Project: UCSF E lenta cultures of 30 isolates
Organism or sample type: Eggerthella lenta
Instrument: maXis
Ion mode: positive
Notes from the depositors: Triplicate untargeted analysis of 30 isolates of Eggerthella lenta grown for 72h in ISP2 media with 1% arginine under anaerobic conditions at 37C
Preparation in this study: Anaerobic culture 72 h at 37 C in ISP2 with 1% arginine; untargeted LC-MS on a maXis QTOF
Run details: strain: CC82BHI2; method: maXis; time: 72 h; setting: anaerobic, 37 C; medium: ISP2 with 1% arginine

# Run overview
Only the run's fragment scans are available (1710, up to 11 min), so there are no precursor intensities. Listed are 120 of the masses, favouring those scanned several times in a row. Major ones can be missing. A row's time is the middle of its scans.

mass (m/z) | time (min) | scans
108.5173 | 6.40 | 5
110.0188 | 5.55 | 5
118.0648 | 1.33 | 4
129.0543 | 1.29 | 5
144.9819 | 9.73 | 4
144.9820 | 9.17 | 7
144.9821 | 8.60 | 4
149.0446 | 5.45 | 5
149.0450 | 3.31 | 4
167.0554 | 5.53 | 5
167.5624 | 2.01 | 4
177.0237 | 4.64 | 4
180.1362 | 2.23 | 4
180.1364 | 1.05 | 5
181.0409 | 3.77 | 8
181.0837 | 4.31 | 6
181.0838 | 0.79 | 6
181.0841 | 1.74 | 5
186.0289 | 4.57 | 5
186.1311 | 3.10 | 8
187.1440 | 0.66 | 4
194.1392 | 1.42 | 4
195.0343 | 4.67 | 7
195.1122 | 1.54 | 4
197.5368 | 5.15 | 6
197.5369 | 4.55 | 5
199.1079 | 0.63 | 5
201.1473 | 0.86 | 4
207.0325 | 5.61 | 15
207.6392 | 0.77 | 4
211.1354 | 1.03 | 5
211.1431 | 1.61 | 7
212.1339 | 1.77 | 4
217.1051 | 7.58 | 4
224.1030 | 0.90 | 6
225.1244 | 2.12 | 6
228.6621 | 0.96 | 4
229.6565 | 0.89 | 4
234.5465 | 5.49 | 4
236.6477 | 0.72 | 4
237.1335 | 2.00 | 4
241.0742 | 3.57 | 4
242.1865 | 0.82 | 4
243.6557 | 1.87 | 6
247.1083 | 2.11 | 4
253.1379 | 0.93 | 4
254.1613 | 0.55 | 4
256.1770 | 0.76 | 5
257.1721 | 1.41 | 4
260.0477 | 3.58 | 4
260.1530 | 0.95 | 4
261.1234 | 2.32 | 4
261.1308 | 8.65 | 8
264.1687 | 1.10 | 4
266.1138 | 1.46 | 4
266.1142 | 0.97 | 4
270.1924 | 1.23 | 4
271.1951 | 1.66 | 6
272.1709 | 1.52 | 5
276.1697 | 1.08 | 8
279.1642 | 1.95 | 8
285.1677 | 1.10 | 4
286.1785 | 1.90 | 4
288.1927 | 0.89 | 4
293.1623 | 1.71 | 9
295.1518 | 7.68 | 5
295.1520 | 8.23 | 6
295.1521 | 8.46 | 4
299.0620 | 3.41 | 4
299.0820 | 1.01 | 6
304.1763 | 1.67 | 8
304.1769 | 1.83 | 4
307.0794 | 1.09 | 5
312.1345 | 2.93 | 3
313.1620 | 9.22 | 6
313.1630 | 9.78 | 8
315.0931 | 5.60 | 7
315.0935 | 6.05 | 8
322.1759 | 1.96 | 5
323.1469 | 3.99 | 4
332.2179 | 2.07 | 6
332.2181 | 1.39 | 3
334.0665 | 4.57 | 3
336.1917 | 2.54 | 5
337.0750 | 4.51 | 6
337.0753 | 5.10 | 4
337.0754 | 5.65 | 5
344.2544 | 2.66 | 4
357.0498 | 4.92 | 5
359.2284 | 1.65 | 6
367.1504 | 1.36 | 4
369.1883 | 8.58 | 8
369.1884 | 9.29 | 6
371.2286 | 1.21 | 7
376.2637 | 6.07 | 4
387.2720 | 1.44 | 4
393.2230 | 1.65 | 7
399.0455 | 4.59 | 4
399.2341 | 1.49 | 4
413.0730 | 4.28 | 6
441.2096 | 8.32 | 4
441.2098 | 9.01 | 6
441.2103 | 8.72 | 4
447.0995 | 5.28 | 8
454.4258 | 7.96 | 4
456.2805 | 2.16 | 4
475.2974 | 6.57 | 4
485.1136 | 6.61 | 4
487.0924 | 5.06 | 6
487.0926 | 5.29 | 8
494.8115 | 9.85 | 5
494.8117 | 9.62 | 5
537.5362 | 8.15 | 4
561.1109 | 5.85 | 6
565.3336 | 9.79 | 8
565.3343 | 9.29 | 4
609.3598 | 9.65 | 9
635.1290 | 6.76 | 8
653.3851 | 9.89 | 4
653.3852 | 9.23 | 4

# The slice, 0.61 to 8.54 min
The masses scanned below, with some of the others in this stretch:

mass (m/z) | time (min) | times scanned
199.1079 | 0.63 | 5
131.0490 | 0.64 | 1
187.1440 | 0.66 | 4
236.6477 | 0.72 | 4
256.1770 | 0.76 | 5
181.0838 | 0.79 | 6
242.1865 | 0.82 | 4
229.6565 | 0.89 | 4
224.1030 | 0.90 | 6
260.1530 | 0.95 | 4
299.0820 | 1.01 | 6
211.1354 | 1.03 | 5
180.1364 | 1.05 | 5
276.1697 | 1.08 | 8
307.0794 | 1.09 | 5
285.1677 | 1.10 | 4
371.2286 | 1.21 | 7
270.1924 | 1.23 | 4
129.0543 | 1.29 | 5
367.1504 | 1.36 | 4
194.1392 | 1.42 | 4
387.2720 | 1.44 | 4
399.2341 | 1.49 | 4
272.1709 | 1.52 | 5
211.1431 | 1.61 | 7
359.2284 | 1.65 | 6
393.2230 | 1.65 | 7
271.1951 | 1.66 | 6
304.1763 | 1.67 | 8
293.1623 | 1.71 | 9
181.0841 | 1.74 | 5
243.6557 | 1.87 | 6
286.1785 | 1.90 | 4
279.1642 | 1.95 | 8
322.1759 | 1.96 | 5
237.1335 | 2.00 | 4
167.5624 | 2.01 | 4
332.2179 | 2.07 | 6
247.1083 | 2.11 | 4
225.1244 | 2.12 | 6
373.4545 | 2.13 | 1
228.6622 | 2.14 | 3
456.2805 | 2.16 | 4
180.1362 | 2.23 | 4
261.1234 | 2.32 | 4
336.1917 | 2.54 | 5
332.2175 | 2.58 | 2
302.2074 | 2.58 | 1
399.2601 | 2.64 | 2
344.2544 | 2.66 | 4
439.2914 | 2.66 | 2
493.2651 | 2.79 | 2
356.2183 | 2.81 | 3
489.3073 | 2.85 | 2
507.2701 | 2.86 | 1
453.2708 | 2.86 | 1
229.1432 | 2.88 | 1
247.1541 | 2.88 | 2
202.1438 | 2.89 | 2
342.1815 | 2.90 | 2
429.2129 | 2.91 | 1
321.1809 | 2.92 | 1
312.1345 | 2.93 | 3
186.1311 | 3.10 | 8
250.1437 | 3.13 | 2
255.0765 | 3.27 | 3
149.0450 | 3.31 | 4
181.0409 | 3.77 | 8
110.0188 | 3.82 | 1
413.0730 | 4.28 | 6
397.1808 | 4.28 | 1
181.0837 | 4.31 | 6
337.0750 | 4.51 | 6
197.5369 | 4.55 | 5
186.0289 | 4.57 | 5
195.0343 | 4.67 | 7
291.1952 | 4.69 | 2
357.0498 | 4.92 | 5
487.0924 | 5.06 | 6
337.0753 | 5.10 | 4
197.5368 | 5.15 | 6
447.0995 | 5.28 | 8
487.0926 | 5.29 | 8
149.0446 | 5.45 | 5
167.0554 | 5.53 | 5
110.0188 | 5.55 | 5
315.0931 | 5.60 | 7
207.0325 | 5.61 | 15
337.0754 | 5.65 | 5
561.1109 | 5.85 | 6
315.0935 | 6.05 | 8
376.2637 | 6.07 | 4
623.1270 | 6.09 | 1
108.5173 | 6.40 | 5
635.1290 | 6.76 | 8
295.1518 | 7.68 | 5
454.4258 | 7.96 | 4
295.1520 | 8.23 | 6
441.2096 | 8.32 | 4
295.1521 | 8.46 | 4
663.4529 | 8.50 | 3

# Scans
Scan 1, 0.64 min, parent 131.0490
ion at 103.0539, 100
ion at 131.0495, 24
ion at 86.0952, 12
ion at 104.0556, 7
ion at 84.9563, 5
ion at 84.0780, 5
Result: Precursor loses CO to 103.0539. Fragments with one fitting formula: 103.0539 C8H7+. No confident formula. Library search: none.

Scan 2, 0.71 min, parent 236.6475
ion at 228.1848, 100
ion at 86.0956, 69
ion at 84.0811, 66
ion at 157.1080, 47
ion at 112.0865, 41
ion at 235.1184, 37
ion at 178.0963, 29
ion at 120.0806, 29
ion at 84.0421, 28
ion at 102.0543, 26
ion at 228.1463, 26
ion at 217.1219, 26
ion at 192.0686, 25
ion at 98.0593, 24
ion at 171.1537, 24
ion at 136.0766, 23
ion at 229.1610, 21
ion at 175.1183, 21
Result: No confident formula. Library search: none.

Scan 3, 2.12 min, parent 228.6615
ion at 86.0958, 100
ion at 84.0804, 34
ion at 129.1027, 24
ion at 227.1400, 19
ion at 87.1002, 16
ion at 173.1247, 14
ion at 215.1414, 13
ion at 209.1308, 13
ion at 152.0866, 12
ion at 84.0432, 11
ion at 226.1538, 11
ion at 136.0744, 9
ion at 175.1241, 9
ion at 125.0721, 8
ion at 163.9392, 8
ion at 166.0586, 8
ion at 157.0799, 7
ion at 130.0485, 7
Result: No confident formula. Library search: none.

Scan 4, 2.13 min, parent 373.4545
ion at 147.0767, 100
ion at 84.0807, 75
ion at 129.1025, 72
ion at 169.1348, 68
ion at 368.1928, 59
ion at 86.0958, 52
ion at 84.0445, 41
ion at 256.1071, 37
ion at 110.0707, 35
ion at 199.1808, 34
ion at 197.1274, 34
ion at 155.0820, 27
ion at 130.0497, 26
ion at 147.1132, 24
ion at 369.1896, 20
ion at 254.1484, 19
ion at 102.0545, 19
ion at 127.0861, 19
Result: Fragments with one fitting formula: 169.1348 C9H17N2O+, 147.0767 C5H11N2O3+, 130.0497 C5H8NO3+, 110.0707 C5H8N3+, 102.0545 C4H8NO2+, 86.0958 C5H12N+, 84.0807 C5H10N+, 84.0445 C4H6NO+. Often a marker: 110.0707 (histidine immonium), 86.0958 (leucine or isoleucine immonium), 84.0807 (lysine or pipecolate immonium); isomers are possible. No confident formula. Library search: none.

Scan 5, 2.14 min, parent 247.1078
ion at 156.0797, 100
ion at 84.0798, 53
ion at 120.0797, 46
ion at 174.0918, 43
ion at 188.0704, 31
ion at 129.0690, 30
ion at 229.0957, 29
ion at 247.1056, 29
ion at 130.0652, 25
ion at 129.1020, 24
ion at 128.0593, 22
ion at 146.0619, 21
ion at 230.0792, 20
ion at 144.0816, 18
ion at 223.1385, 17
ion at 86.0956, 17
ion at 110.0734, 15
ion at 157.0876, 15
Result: The ion is C13H15N2O3+. This scan alone may not settle the call.

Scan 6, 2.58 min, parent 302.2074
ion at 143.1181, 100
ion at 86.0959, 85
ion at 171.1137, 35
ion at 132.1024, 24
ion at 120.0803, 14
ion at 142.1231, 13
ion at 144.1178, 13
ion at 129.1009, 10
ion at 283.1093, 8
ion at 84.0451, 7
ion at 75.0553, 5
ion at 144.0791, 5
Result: Ion C14H28N3O4+, likely [M+H]+ of C14H27N3O4; structure open. Estimated probability 0.95.
Assigned peaks:
75.0553 C2H7N2O+
84.0451 C4H6NO+
86.0959 C5H12N+
120.0803 C8H10N+
132.1024 C6H14NO2+
142.1231 C8H16NO+
143.1181 C7H15N2O+
171.1137 C8H15N2O2+
Chance of each structure for C14H27N3O4 [M+H]+:
Gly-Ile-Ile, CCC(C)C(NC(=O)C(NC(=O)CN)C(C)CC)C(=O)O, p=0.17
Gly-Leu-Ile, CCC(C)C(NC(=O)C(CC(C)C)NC(=O)CN)C(=O)O, p=0.05
Gly-Ile-Leu, CCC(C)C(NC(=O)CN)C(=O)NC(CC(C)C)C(=O)O, p=0.04
something else, p=0.74

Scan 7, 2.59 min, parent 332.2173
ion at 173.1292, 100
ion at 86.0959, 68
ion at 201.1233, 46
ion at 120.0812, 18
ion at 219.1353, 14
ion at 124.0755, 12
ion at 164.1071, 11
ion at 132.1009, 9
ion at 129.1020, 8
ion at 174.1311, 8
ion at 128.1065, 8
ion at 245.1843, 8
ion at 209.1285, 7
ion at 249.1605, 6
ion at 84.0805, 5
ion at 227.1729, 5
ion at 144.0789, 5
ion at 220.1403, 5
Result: Ion C15H30N3O5+, likely [M+H]+ of C15H29N3O5; structure open. Estimated probability 0.97.
Assigned peaks:
84.0805 C5H10N+
86.0959 C5H12N+
120.0812 C8H10N+
124.0755 C7H10NO+
128.1065 C7H14NO+
129.1020 C6H13N2O+
164.1071 C10H14NO+
173.1292 C8H17N2O2+
201.1233 C9H17N2O3+
219.1353 C9H19N2O4+
249.1605 C14H21N2O2+

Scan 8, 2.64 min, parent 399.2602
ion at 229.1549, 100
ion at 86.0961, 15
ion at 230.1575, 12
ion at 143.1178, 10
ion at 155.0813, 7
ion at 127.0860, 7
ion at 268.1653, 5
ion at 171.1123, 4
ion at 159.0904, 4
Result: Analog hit: diprotin A | CCC(C)C(N)C(=O)N1CCCC1C(=O)NC(C(=O)O)C(C)CC | [M+H]+ | delta +57.0215 | +C2H3NO. That gives C19H34N4O5 ([M+H]+). Treat the relationship as a lead only.
Assigned peaks:
86.0961 C5H12N+
127.0860 C6H11N2O+
143.1178 C7H15N2O+
155.0813 C7H11N2O2+
229.1549 C11H21N2O3+
268.1653 C13H22N3O3+

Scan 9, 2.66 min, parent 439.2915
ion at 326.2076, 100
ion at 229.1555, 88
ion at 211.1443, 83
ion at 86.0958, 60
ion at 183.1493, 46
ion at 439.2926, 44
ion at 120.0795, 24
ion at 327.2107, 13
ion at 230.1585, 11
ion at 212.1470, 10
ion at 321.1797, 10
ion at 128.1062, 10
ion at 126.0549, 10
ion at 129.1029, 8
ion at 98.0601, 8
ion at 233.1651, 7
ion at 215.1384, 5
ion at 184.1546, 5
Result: Ion C22H39N4O5+, likely [M+H]+ of C22H38N4O5; structure open. Estimated probability 0.99. Likely class: Polypeptides.
Assigned peaks:
86.0958 C5H12N+
98.0601 C5H8NO+
126.0549 C6H8NO2+
129.1029 C6H13N2O+
183.1493 C10H19N2O+
211.1443 C11H19N2O2+
215.1384 C10H19N2O3+
229.1555 C11H21N2O3+
233.1651 C14H21N2O+
321.1797 C17H25N2O4+
326.2076 C16H28N3O4+
439.2926 C22H39N4O5+ (precursor)

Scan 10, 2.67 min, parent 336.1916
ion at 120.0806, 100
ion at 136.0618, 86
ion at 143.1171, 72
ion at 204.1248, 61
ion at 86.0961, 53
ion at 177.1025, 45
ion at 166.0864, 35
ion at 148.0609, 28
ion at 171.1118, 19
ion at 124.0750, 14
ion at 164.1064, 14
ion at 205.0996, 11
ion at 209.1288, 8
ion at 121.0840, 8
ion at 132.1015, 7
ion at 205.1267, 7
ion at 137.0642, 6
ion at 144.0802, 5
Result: Ion C17H26N3O4+, likely [M+H]+ of C17H25N3O4; structure open. Estimated probability 0.97.
Assigned peaks:
86.0961 C5H12N+
120.0806 C8H10N+
124.0750 C7H10NO+
132.1015 C6H14NO2+
144.0802 C10H10N+
148.0609 C5H10NO4+
164.1064 C10H14NO+
166.0864 C9H12NO2+
177.1025 C10H13N2O+
209.1288 C11H17N2O2+
Chance of each structure for C17H25N3O4 [M+H]+:
Gly-Leu-Phe, CC(C)CC(NC(=O)CN)C(=O)NC(Cc1ccccc1)C(=O)O, p=0.09
Gly-Phe-Leu, CC(C)CC(NC(=O)C(Cc1ccccc1)NC(=O)CN)C(=O)O, p=0.04
something else, p=0.87

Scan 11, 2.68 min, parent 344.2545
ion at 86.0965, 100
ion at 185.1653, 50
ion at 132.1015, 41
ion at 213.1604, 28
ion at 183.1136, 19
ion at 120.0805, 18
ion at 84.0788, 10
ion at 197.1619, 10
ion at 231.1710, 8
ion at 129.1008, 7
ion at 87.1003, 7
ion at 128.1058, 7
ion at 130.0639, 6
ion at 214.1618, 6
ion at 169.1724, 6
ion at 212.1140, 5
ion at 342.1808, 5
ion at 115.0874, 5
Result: Ion C17H34N3O4+, likely [M+H]+ of C17H33N3O4; structure open. Estimated probability 0.96.
Assigned peaks:
86.0965 C5H12N+
115.0874 C5H11N2O+
120.0805 C8H10N+
132.1015 C6H14NO2+
183.1136 C9H15N2O2+
185.1653 C10H21N2O+
213.1604 C11H21N2O2+
231.1710 C11H23N2O3+

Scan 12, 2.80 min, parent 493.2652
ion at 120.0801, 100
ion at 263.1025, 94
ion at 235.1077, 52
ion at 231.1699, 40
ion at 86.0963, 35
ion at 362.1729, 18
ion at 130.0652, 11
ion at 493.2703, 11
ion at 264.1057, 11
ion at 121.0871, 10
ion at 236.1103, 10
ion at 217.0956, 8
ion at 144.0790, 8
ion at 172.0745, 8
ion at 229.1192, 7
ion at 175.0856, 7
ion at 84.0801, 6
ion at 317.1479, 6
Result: Ion C24H37N4O7+, likely [M+H]+ of C24H36N4O7; structure open. Estimated probability 0.97. Likely class: Polypeptides.
Assigned peaks:
84.0801 C5H10N+
86.0963 C5H12N+
120.0801 C8H10N+
121.0871 C5H13O3+
130.0652 C9H8N+
229.1192 C10H17N2O4+
231.1699 C11H23N2O3+
235.1077 C12H15N2O3+
263.1025 C13H15N2O4+
362.1729 C18H24N3O5+
493.2703 C24H37N4O7+ (precursor)

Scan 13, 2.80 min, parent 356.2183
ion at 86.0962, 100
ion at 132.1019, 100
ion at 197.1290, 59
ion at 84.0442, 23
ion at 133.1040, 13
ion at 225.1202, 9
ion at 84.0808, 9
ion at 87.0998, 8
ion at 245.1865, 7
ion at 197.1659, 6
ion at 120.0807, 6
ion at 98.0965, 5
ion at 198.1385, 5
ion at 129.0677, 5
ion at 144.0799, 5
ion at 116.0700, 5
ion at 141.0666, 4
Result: The ion is C17H30N3O5+. Estimated probability 1.00.
Assigned peaks:
84.0442 C4H6NO+
84.0808 C5H10N+
86.0962 C5H12N+
98.0965 C6H12N+
116.0700 C5H10NO2+
120.0807 C8H10N+
132.1019 C6H14NO2+
141.0666 C6H9N2O2+
197.1290 C10H17N2O2+
197.1659 C11H21N2O+
245.1865 C12H25N2O3+

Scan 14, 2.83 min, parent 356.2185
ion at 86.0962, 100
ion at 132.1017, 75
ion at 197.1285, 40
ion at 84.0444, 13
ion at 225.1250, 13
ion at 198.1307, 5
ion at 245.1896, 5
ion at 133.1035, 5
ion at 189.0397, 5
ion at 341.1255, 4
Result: The ion is C17H30N3O5+. Estimated probability 1.00.
Assigned peaks:
84.0444 C4H6NO+
86.0962 C5H12N+
132.1017 C6H14NO2+
197.1285 C10H17N2O2+
225.1250 C11H17N2O3+

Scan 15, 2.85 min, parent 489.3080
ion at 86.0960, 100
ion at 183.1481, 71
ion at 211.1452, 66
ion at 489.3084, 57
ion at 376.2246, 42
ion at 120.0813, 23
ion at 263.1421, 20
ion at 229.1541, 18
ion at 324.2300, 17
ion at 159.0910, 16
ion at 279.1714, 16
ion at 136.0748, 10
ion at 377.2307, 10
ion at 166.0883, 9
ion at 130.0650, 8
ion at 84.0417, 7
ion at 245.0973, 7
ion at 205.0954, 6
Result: Ion C26H41N4O5+, likely [M+H]+ of C26H40N4O5; structure open. Estimated probability 0.90. Likely class: Polypeptides.
Assigned peaks:
86.0960 C5H12N+
120.0813 C8H10N+
130.0650 C9H8N+
159.0910 C10H11N2+
211.1452 C11H19N2O2+
229.1541 C11H21N2O3+
245.0973 C18H13O+
279.1714 C15H23N2O3+
376.2246 C20H30N3O4+
489.3084 C26H41N4O5+ (precursor)

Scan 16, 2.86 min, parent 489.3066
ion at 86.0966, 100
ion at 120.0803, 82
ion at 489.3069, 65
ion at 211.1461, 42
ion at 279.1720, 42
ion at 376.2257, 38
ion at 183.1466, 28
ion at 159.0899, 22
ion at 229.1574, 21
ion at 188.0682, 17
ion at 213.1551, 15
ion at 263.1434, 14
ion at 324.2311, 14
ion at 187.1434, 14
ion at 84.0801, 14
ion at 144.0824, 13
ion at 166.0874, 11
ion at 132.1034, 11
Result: Ion C26H41N4O5+, likely [M+H]+ of C26H40N4O5; structure open. Estimated probability 0.89. Likely class: Polypeptides.
Assigned peaks:
84.0801 C5H10N+
86.0966 C5H12N+
120.0803 C8H10N+
166.0874 C9H12NO2+
187.1434 C9H19N2O2+
229.1574 C14H19N3+•
263.1434 C19H19O+
279.1720 C15H23N2O3+
489.3069 C26H41N4O5+ (precursor)

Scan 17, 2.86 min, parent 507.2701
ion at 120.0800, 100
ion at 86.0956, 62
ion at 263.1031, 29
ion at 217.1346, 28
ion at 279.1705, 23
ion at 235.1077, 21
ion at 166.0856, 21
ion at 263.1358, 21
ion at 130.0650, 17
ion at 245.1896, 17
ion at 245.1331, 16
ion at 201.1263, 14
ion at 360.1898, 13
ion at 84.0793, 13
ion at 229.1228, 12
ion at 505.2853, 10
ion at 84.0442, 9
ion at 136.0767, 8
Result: Fragments with one fitting formula: 136.0767 C8H10NO+, 130.0650 C9H8N+, 86.0956 C5H12N+, 84.0442 C4H6NO+. Often a marker: 130.0650 (indole methylene), 86.0956 (leucine or isoleucine immonium); isomers are possible. Tentative formulas, best first: C26H39N2O8+, score 0.21. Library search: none.

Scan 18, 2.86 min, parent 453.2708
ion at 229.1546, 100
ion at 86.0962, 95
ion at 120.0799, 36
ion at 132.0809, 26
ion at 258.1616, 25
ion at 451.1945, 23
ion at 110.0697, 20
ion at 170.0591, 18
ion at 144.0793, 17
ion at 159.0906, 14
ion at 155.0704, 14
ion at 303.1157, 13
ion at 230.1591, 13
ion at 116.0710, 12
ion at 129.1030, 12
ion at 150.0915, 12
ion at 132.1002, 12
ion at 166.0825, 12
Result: Ion C22H37N4O6+, likely [M+H]+ of C22H36N4O6; structure open. This scan alone may not settle the call. Estimated probability 0.74.
Assigned peaks:
86.0962 C5H12N+
116.0710 C5H10NO2+
129.1030 C6H13N2O+
132.0809 C9H10N+
150.0915 C9H12NO+
155.0704 C8H11O3+
166.0825 C4H12N3O4+
170.0591 C9H6N4+•
229.1546 C11H21N2O3+
258.1616 C15H20N3O+

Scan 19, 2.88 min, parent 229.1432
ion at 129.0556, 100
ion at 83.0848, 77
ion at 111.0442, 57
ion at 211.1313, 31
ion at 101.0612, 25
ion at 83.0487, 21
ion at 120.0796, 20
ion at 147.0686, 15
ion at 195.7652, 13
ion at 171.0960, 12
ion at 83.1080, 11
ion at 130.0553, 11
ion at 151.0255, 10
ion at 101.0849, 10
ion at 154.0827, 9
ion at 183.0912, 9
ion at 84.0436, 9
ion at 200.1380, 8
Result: Precursor loses C6H10O4 to 83.0848. Tentative formulas, best first: C12H21O4+, score 0.85. If right, neutral C12H20O4, [M+H]+. Under C12H21O4+: peaks explained: 129.0556 C6H9O3+, 111.0442 C6H7O2+, 83.0848 C6H11+, 83.0487 C5H7O+. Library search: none.

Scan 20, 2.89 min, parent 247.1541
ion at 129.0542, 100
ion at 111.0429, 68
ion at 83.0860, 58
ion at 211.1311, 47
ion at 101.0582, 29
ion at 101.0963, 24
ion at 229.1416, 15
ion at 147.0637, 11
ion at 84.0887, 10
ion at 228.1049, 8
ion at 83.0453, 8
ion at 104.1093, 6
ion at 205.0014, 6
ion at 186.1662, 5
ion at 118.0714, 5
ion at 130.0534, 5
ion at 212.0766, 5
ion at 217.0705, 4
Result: The ion is C12H23O5+. Another ion of the same compound would help confirm this. Estimated probability 0.94.
Assigned peaks:
83.0860 C6H11+
101.0963 C6H13O+
129.0542 C6H9O3+

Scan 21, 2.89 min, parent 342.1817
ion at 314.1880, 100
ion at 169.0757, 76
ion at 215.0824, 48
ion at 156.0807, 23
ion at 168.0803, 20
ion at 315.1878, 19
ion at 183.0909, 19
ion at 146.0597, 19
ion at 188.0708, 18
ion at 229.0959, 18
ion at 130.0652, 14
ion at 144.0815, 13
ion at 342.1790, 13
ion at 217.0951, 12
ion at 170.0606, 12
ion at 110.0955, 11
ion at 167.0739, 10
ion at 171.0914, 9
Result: Ion C19H24N3O3+, likely [M+H]+ of C19H23N3O3; structure open. Estimated probability 0.96.
Assigned peaks:
130.0652 C9H8N+
144.0815 C10H10N+
146.0597 C9H8NO+
156.0807 C11H10N+
168.0803 C12H10N+
169.0757 C11H9N2+
170.0606 C11H8NO+
171.0914 C11H11N2+
183.0909 C12H11N2+
188.0708 C11H10NO2+
215.0824 C12H11N2O2+
314.1880 C18H24N3O2+ (loss of CO)
342.1790 C19H24N3O3+ (precursor)

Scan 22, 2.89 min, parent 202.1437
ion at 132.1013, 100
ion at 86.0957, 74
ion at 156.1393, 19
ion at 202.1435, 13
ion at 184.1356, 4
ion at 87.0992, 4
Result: Ion C10H20NO3+, likely [M+H]+ of C10H19NO3; structure open. Estimated probability 0.96. Likely class: Carboxylic acids and derivatives.
Assigned peaks:
86.0957 C5H12N+
132.1013 C6H14NO2+ (loss of C4H6O)
156.1393 C9H18NO+ (loss of CH2O2)
202.1435 C10H20NO3+ (precursor)

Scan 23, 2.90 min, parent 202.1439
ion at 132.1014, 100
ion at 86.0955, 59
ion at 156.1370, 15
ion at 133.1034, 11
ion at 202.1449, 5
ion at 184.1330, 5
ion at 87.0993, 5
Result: Ion C10H20NO3+, likely [M+H]+ of C10H19NO3; structure open. Estimated probability 0.93. Likely class: Carboxylic acids and derivatives. This scan alone may not settle the call.
Assigned peaks:
132.1014 C6H14NO2+ (loss of C4H6O)
184.1330 C10H18NO2+ (loss of H2O)
202.1449 C10H20NO3+ (precursor)

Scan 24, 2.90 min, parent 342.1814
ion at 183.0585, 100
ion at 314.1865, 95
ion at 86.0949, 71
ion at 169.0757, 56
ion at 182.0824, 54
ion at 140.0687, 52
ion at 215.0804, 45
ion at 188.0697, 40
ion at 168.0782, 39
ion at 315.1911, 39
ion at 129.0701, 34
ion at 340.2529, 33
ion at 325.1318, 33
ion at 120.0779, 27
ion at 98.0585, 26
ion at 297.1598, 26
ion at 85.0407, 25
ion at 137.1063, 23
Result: The ion is C19H24N3O3+. This scan alone may not settle the call.

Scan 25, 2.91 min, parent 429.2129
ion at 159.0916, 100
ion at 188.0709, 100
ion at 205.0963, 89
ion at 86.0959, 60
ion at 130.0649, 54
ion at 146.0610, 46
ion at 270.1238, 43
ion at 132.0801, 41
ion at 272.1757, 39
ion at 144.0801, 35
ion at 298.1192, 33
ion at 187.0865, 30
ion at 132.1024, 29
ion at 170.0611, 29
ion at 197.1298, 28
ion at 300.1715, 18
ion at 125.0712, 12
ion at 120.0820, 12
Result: Ion C22H29N4O5+, likely [M+H]+ of C22H28N4O5; structure open. Estimated probability 0.84.
Assigned peaks:
86.0959 C5H12N+
120.0820 C8H10N+
125.0712 C6H9N2O+
130.0649 C9H8N+
132.0801 C9H10N+
132.1024 C6H14NO2+
144.0801 C10H10N+
146.0610 C9H8NO+
159.0916 C10H11N2+
170.0611 C11H8NO+
187.0865 C11H11N2O+
188.0709 C11H10NO2+
197.1298 C10H17N2O2+
205.0963 C11H13N2O2+
270.1238 C15H16N3O2+
272.1757 C16H22N3O+
298.1192 C16H16N3O3+
300.1715 C17H22N3O2+

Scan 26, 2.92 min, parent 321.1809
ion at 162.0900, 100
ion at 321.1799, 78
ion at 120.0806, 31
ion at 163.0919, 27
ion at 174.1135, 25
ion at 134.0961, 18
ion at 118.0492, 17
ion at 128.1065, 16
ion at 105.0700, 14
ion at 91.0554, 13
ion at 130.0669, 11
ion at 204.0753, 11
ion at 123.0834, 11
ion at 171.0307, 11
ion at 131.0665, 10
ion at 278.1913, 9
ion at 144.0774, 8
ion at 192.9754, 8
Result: Ion C17H25N2O4+, likely [M+H]+ of C17H24N2O4; structure open.

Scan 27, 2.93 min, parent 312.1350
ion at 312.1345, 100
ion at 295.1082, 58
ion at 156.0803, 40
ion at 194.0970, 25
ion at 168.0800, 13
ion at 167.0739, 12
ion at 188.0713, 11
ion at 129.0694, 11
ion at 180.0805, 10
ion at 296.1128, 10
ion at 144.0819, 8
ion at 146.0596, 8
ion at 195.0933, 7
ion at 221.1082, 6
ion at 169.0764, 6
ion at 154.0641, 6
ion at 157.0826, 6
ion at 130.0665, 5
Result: Ion C17H18N3O3+, likely [M+H]+ of C17H17N3O3; structure open. Estimated probability 0.98.
Assigned peaks:
129.0694 C10H9+
144.0819 C10H10N+
146.0596 C9H8NO+
156.0803 C11H10N+
167.0739 C12H9N+•
168.0800 C12H10N+
169.0764 C11H9N2+
180.0805 C13H10N+
188.0713 C11H10NO2+
194.0970 C14H12N+
221.1082 C15H13N2+ (loss of C2H5NO3)
295.1082 C17H15N2O3+ (loss of NH3)
312.1345 C17H18N3O3+ (precursor)

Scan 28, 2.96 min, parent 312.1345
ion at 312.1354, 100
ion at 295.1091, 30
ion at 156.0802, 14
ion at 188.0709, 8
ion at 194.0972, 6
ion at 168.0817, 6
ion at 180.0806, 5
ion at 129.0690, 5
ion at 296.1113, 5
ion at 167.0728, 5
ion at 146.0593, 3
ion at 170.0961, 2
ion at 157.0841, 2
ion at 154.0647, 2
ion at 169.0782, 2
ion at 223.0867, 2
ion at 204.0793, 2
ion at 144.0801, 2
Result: The ion is C17H18N3O3+. Estimated probability 0.99.
Assigned peaks:
144.0801 C10H10N+
146.0593 C9H8NO+
154.0647 C11H8N+
156.0802 C11H10N+
167.0728 C12H9N+•
168.0817 C12H10N+
170.0961 C12H12N+
180.0806 C13H10N+
188.0709 C11H10NO2+
194.0972 C14H12N+
223.0867 C14H11N2O+ (loss of C3H7NO2)
295.1091 C17H15N2O3+ (loss of NH3)
312.1354 C17H18N3O3+ (precursor)

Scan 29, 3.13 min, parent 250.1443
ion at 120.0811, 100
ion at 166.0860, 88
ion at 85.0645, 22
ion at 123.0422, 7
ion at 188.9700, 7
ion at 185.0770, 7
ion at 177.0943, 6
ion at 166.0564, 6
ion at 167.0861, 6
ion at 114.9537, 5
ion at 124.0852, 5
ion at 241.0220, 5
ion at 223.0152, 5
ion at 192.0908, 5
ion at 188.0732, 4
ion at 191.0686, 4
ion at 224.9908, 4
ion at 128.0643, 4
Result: The ion is C14H20NO3+. Estimated probability 1.00. Likely class: Carboxylic acids and derivatives.
Assigned peaks:
85.0645 C5H9O+
120.0811 C8H10N+
166.0860 C9H12NO2+ (loss of C5H8O)
167.0861 C13H11+

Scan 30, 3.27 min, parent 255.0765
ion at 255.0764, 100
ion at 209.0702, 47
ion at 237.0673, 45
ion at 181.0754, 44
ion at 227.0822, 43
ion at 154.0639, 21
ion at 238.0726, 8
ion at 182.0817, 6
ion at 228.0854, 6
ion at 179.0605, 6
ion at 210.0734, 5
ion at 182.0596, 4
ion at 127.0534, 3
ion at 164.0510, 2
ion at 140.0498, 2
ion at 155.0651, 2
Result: Ion C14H11N2O3+, likely [M+H]+ of C14H10N2O3; structure open. Estimated probability 0.95.
Assigned peaks:
127.0534 C10H7+
140.0498 C10H6N+
179.0605 C12H7N2+ (loss of C2H4O3)
181.0754 C12H9N2+ (loss of C2H2O3)
182.0596 C12H8NO+ (loss of C2H3NO2)
209.0702 C13H9N2O+ (loss of CH2O2)
227.0822 C13H11N2O2+ (loss of CO)
237.0673 C14H9N2O2+ (loss of H2O)
255.0764 C14H11N2O3+ (precursor)
Chance of each structure for C14H10N2O3 [M+H]+:
9H-Pyrido(3,4-b)indole-3-carboxylic acid, 1-acetyl-, CC(=O)c1nc(C(=O)O)cc2c1[nH]c1ccccc12, p=0.15
O=C(O)c1cc2c([nH]c3ccccc32)c(C=CO)n1 (in silico), p=0.10
something else, p=0.75

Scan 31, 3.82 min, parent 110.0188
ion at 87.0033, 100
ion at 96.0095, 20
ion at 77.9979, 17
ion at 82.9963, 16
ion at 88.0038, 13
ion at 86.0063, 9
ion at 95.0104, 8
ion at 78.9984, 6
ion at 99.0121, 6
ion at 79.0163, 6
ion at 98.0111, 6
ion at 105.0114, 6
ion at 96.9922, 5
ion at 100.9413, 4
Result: Reads as inorganic or metal-containing ion. Estimated probability 0.81.

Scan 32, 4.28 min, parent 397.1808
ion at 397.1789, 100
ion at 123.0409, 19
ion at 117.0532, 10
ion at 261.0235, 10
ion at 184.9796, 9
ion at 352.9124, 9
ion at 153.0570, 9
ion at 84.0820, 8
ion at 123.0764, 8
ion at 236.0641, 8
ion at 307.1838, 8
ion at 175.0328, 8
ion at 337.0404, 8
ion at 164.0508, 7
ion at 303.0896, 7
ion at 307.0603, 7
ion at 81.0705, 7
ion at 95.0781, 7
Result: Fragments with one fitting formula: 81.0705 C6H9+. No confident formula. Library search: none.

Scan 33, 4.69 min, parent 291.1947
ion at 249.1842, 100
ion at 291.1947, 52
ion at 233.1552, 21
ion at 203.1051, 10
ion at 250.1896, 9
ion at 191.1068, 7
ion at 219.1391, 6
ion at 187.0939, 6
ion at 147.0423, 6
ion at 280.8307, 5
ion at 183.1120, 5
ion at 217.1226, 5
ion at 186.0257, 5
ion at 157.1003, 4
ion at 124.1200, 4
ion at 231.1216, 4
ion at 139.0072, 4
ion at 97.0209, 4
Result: The ion is C18H27O3+. This scan alone may not settle the call. Estimated probability 0.97.
Assigned peaks:
191.1068 C12H15O2+
217.1226 C14H17O2+ (loss of C4H10O)
219.1391 C14H19O2+ (loss of C4H8O)
233.1552 C15H21O2+ (loss of C3H6O)
249.1842 C16H25O2+ (loss of C2H2O)
291.1947 C18H27O3+ (precursor)
Chance of each structure for C18H26O3 [M+H]+:
Octinoxate, CCCCC(CC)COC(=O)C=Cc1ccc(OC)cc1, p=0.09
COc1cc(C)c(OC(C)=O)c2c1C(C)CCC2C(C)C, p=0.03
something else, p=0.88

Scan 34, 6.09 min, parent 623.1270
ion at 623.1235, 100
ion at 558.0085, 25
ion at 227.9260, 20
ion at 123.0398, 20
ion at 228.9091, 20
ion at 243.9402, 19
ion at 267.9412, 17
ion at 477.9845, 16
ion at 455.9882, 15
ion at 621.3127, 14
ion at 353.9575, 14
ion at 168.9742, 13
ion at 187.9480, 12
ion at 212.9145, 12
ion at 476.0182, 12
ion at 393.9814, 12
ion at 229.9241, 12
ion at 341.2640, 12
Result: Reads as inorganic or metal-containing ion. Estimated probability 0.65.

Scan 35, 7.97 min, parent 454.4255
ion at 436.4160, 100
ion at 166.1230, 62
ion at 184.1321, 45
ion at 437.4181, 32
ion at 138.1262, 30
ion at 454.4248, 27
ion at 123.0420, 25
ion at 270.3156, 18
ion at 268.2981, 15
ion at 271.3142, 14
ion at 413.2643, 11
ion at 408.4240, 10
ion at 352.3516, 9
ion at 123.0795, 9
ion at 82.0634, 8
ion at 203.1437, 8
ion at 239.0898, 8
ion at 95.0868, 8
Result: The ion is C28H56NO3+. Estimated probability 0.96.
Assigned peaks:
166.1230 C10H16NO+
203.1437 C14H19O+
270.3156 C18H40N+
436.4160 C28H54NO2+ (loss of H2O)
454.4248 C28H56NO3+ (precursor)

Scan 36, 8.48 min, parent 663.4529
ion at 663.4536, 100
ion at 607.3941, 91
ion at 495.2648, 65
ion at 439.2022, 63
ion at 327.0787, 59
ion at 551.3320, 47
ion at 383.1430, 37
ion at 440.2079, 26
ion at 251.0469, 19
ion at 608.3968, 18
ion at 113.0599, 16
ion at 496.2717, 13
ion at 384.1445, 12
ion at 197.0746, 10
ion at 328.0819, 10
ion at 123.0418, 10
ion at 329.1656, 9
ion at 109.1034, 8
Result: Formula C42H63O4P, ion [M+H]+. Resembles Tris(2,4-di-tert-butylphenyl)phosphate (CC(C)(C)c1ccc(OP(=O)(Oc2ccc(C(C)(C)C)cc2C(C)(C)C)Oc2ccc(C(C)(C)C)cc2C(C)(C)C)c(C(C)(C)C)c1) but not peak for peak; possibly an isomer. Class: Organic phosphoric acids and derivatives.
Assigned peaks:
327.0787 C18H16O4P+
383.1430 C22H24O4P+
439.2022 C26H32O4P+
495.2648 C30H40O4P+
496.2717 C30H41O4P+•
551.3320 C34H48O4P+
607.3941 C38H56O4P+ (loss of C4H8)

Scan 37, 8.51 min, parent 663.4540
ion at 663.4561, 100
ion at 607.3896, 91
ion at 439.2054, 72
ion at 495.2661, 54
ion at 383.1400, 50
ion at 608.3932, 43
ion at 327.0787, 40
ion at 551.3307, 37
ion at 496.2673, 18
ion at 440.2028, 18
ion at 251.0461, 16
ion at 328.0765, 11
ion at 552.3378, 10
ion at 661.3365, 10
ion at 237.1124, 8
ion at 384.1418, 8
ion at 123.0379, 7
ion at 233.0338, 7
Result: C42H63O4P, [M+H]+: Tris(2,4-di-tert-butylphenyl)phosphate or an isomer (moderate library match). O(c1ccc(C(C)(C)C)cc1C(C)(C)C)P(=O)(Oc1ccc(C(C)(C)C)cc1C(C)(C)C)Oc1ccc(C(C)(C)C)cc1C(C)(C)C. (Organic acids and derivatives > Organic phosphoric acids and derivatives).
Assigned peaks:
327.0787 C18H16O4P+
383.1400 C22H24O4P+
439.2054 C26H32O4P+
495.2661 C30H40O4P+
551.3307 C34H48O4P+
552.3378 C34H49O4P+•
607.3896 C38H56O4P+ (loss of C4H8)
663.4561 C42H64O4P+ (precursor)

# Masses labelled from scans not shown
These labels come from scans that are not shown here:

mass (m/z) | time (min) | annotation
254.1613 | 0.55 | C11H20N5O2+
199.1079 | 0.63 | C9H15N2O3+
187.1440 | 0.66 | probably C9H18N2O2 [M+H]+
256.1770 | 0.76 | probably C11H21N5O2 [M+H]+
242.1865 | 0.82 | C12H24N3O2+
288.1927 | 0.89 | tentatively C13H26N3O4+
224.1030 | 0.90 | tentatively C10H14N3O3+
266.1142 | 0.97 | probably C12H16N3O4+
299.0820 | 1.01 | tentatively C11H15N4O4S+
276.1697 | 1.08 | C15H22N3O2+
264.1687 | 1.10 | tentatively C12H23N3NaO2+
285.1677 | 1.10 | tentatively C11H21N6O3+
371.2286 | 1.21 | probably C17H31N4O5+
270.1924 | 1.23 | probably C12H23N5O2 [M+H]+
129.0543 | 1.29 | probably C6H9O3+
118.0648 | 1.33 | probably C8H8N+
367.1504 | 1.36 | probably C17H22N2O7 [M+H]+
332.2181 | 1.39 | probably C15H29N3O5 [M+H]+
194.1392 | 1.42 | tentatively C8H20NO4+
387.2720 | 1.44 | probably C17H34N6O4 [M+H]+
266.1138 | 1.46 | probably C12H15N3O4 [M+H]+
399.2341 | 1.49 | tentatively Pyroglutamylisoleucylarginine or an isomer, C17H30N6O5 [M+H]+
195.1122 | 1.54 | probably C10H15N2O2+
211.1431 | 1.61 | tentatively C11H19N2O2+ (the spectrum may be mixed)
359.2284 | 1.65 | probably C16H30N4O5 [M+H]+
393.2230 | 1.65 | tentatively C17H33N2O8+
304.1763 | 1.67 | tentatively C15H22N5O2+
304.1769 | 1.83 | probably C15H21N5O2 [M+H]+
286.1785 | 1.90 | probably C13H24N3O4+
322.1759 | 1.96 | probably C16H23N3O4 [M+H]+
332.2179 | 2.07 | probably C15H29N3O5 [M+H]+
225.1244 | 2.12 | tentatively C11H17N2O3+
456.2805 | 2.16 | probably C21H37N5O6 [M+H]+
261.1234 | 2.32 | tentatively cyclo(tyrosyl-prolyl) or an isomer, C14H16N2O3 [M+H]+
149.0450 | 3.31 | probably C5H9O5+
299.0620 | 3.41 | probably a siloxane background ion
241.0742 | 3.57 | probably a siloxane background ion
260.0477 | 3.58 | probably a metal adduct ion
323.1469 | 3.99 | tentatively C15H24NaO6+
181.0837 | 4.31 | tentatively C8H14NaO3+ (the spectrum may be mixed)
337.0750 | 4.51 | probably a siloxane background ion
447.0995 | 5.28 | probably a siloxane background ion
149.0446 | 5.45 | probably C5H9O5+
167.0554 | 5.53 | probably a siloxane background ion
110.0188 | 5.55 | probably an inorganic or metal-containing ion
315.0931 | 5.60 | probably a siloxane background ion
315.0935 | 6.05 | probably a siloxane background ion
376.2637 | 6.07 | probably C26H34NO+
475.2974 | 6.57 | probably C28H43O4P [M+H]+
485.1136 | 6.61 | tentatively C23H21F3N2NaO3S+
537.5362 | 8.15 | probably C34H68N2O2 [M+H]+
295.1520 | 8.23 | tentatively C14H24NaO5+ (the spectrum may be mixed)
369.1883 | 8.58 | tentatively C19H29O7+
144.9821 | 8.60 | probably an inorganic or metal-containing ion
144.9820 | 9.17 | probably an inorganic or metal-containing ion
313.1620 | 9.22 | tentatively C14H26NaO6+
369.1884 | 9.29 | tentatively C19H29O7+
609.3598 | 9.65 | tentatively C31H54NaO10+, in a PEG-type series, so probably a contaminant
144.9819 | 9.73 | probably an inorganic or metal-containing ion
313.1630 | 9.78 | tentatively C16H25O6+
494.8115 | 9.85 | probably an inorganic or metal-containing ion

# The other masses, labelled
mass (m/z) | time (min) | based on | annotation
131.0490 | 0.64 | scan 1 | no label
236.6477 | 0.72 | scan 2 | no label
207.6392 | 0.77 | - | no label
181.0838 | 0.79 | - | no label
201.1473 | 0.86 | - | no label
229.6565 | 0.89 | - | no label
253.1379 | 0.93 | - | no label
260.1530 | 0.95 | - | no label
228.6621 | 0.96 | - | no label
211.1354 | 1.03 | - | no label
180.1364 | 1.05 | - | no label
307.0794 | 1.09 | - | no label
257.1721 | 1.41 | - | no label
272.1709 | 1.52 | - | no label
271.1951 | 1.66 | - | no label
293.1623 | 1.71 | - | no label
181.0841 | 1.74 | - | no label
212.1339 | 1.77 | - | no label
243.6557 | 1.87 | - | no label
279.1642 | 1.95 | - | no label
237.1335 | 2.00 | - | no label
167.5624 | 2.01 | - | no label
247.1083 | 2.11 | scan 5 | probably C13H15N2O3+
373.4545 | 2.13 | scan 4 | no label
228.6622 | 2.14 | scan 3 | no label
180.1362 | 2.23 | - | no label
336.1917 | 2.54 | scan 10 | probably C17H25N3O4 [M+H]+
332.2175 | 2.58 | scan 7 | probably C15H29N3O5 [M+H]+
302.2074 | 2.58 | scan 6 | probably C14H27N3O4 [M+H]+
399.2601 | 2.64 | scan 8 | probably C19H34N4O5 [M+H]+
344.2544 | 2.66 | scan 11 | probably C17H33N3O4 [M+H]+
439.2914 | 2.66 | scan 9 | probably C22H38N4O5 [M+H]+
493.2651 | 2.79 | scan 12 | probably C24H36N4O7 [M+H]+
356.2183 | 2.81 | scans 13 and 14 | C17H30N3O5+
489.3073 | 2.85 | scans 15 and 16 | probably C26H40N4O5 [M+H]+
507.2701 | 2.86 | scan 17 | no label
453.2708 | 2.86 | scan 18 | probably C22H36N4O6 [M+H]+
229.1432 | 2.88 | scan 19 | no label
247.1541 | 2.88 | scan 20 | probably C12H23O5+
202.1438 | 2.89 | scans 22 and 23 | probably C10H19NO3 [M+H]+
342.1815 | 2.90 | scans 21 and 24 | probably C19H23N3O3 [M+H]+
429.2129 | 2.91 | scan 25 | probably C22H28N4O5 [M+H]+
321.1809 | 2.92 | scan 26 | probably C17H24N2O4 [M+H]+
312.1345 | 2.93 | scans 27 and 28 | probably C17H17N3O3 [M+H]+
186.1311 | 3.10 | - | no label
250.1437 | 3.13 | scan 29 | C14H20NO3+
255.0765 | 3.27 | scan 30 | probably C14H10N2O3 [M+H]+
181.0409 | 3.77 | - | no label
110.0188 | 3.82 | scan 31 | probably an inorganic or metal-containing ion
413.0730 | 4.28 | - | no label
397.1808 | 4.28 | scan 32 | no label
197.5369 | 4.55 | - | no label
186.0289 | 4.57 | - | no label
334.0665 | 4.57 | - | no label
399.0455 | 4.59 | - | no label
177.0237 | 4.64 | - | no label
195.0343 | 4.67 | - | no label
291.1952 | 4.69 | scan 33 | probably C18H27O3+
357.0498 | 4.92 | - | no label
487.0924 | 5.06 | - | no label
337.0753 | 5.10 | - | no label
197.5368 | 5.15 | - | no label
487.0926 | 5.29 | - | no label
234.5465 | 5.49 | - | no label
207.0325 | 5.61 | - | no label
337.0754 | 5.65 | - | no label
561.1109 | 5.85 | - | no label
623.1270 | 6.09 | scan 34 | probably an inorganic or metal-containing ion
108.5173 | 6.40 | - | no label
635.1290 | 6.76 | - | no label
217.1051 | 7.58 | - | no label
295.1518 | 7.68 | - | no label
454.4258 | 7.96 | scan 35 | C28H56NO3+
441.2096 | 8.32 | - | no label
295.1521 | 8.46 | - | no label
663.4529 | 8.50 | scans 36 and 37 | tentatively Tris(2,4-di-tert-butylphenyl)phosphate or an isomer, C42H63O4P [M+H]+, usually a lab contaminant
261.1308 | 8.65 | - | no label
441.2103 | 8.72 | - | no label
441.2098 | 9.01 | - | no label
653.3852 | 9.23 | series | probably an ethoxylated polymer, one of a series with steps of C2H4O
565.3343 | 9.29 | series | probably an ethoxylated polymer, one of a series with steps of C2H4O
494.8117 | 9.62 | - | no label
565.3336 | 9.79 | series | probably an ethoxylated polymer, one of a series with steps of C2H4O
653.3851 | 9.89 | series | probably an ethoxylated polymer, one of a series with steps of C2H4O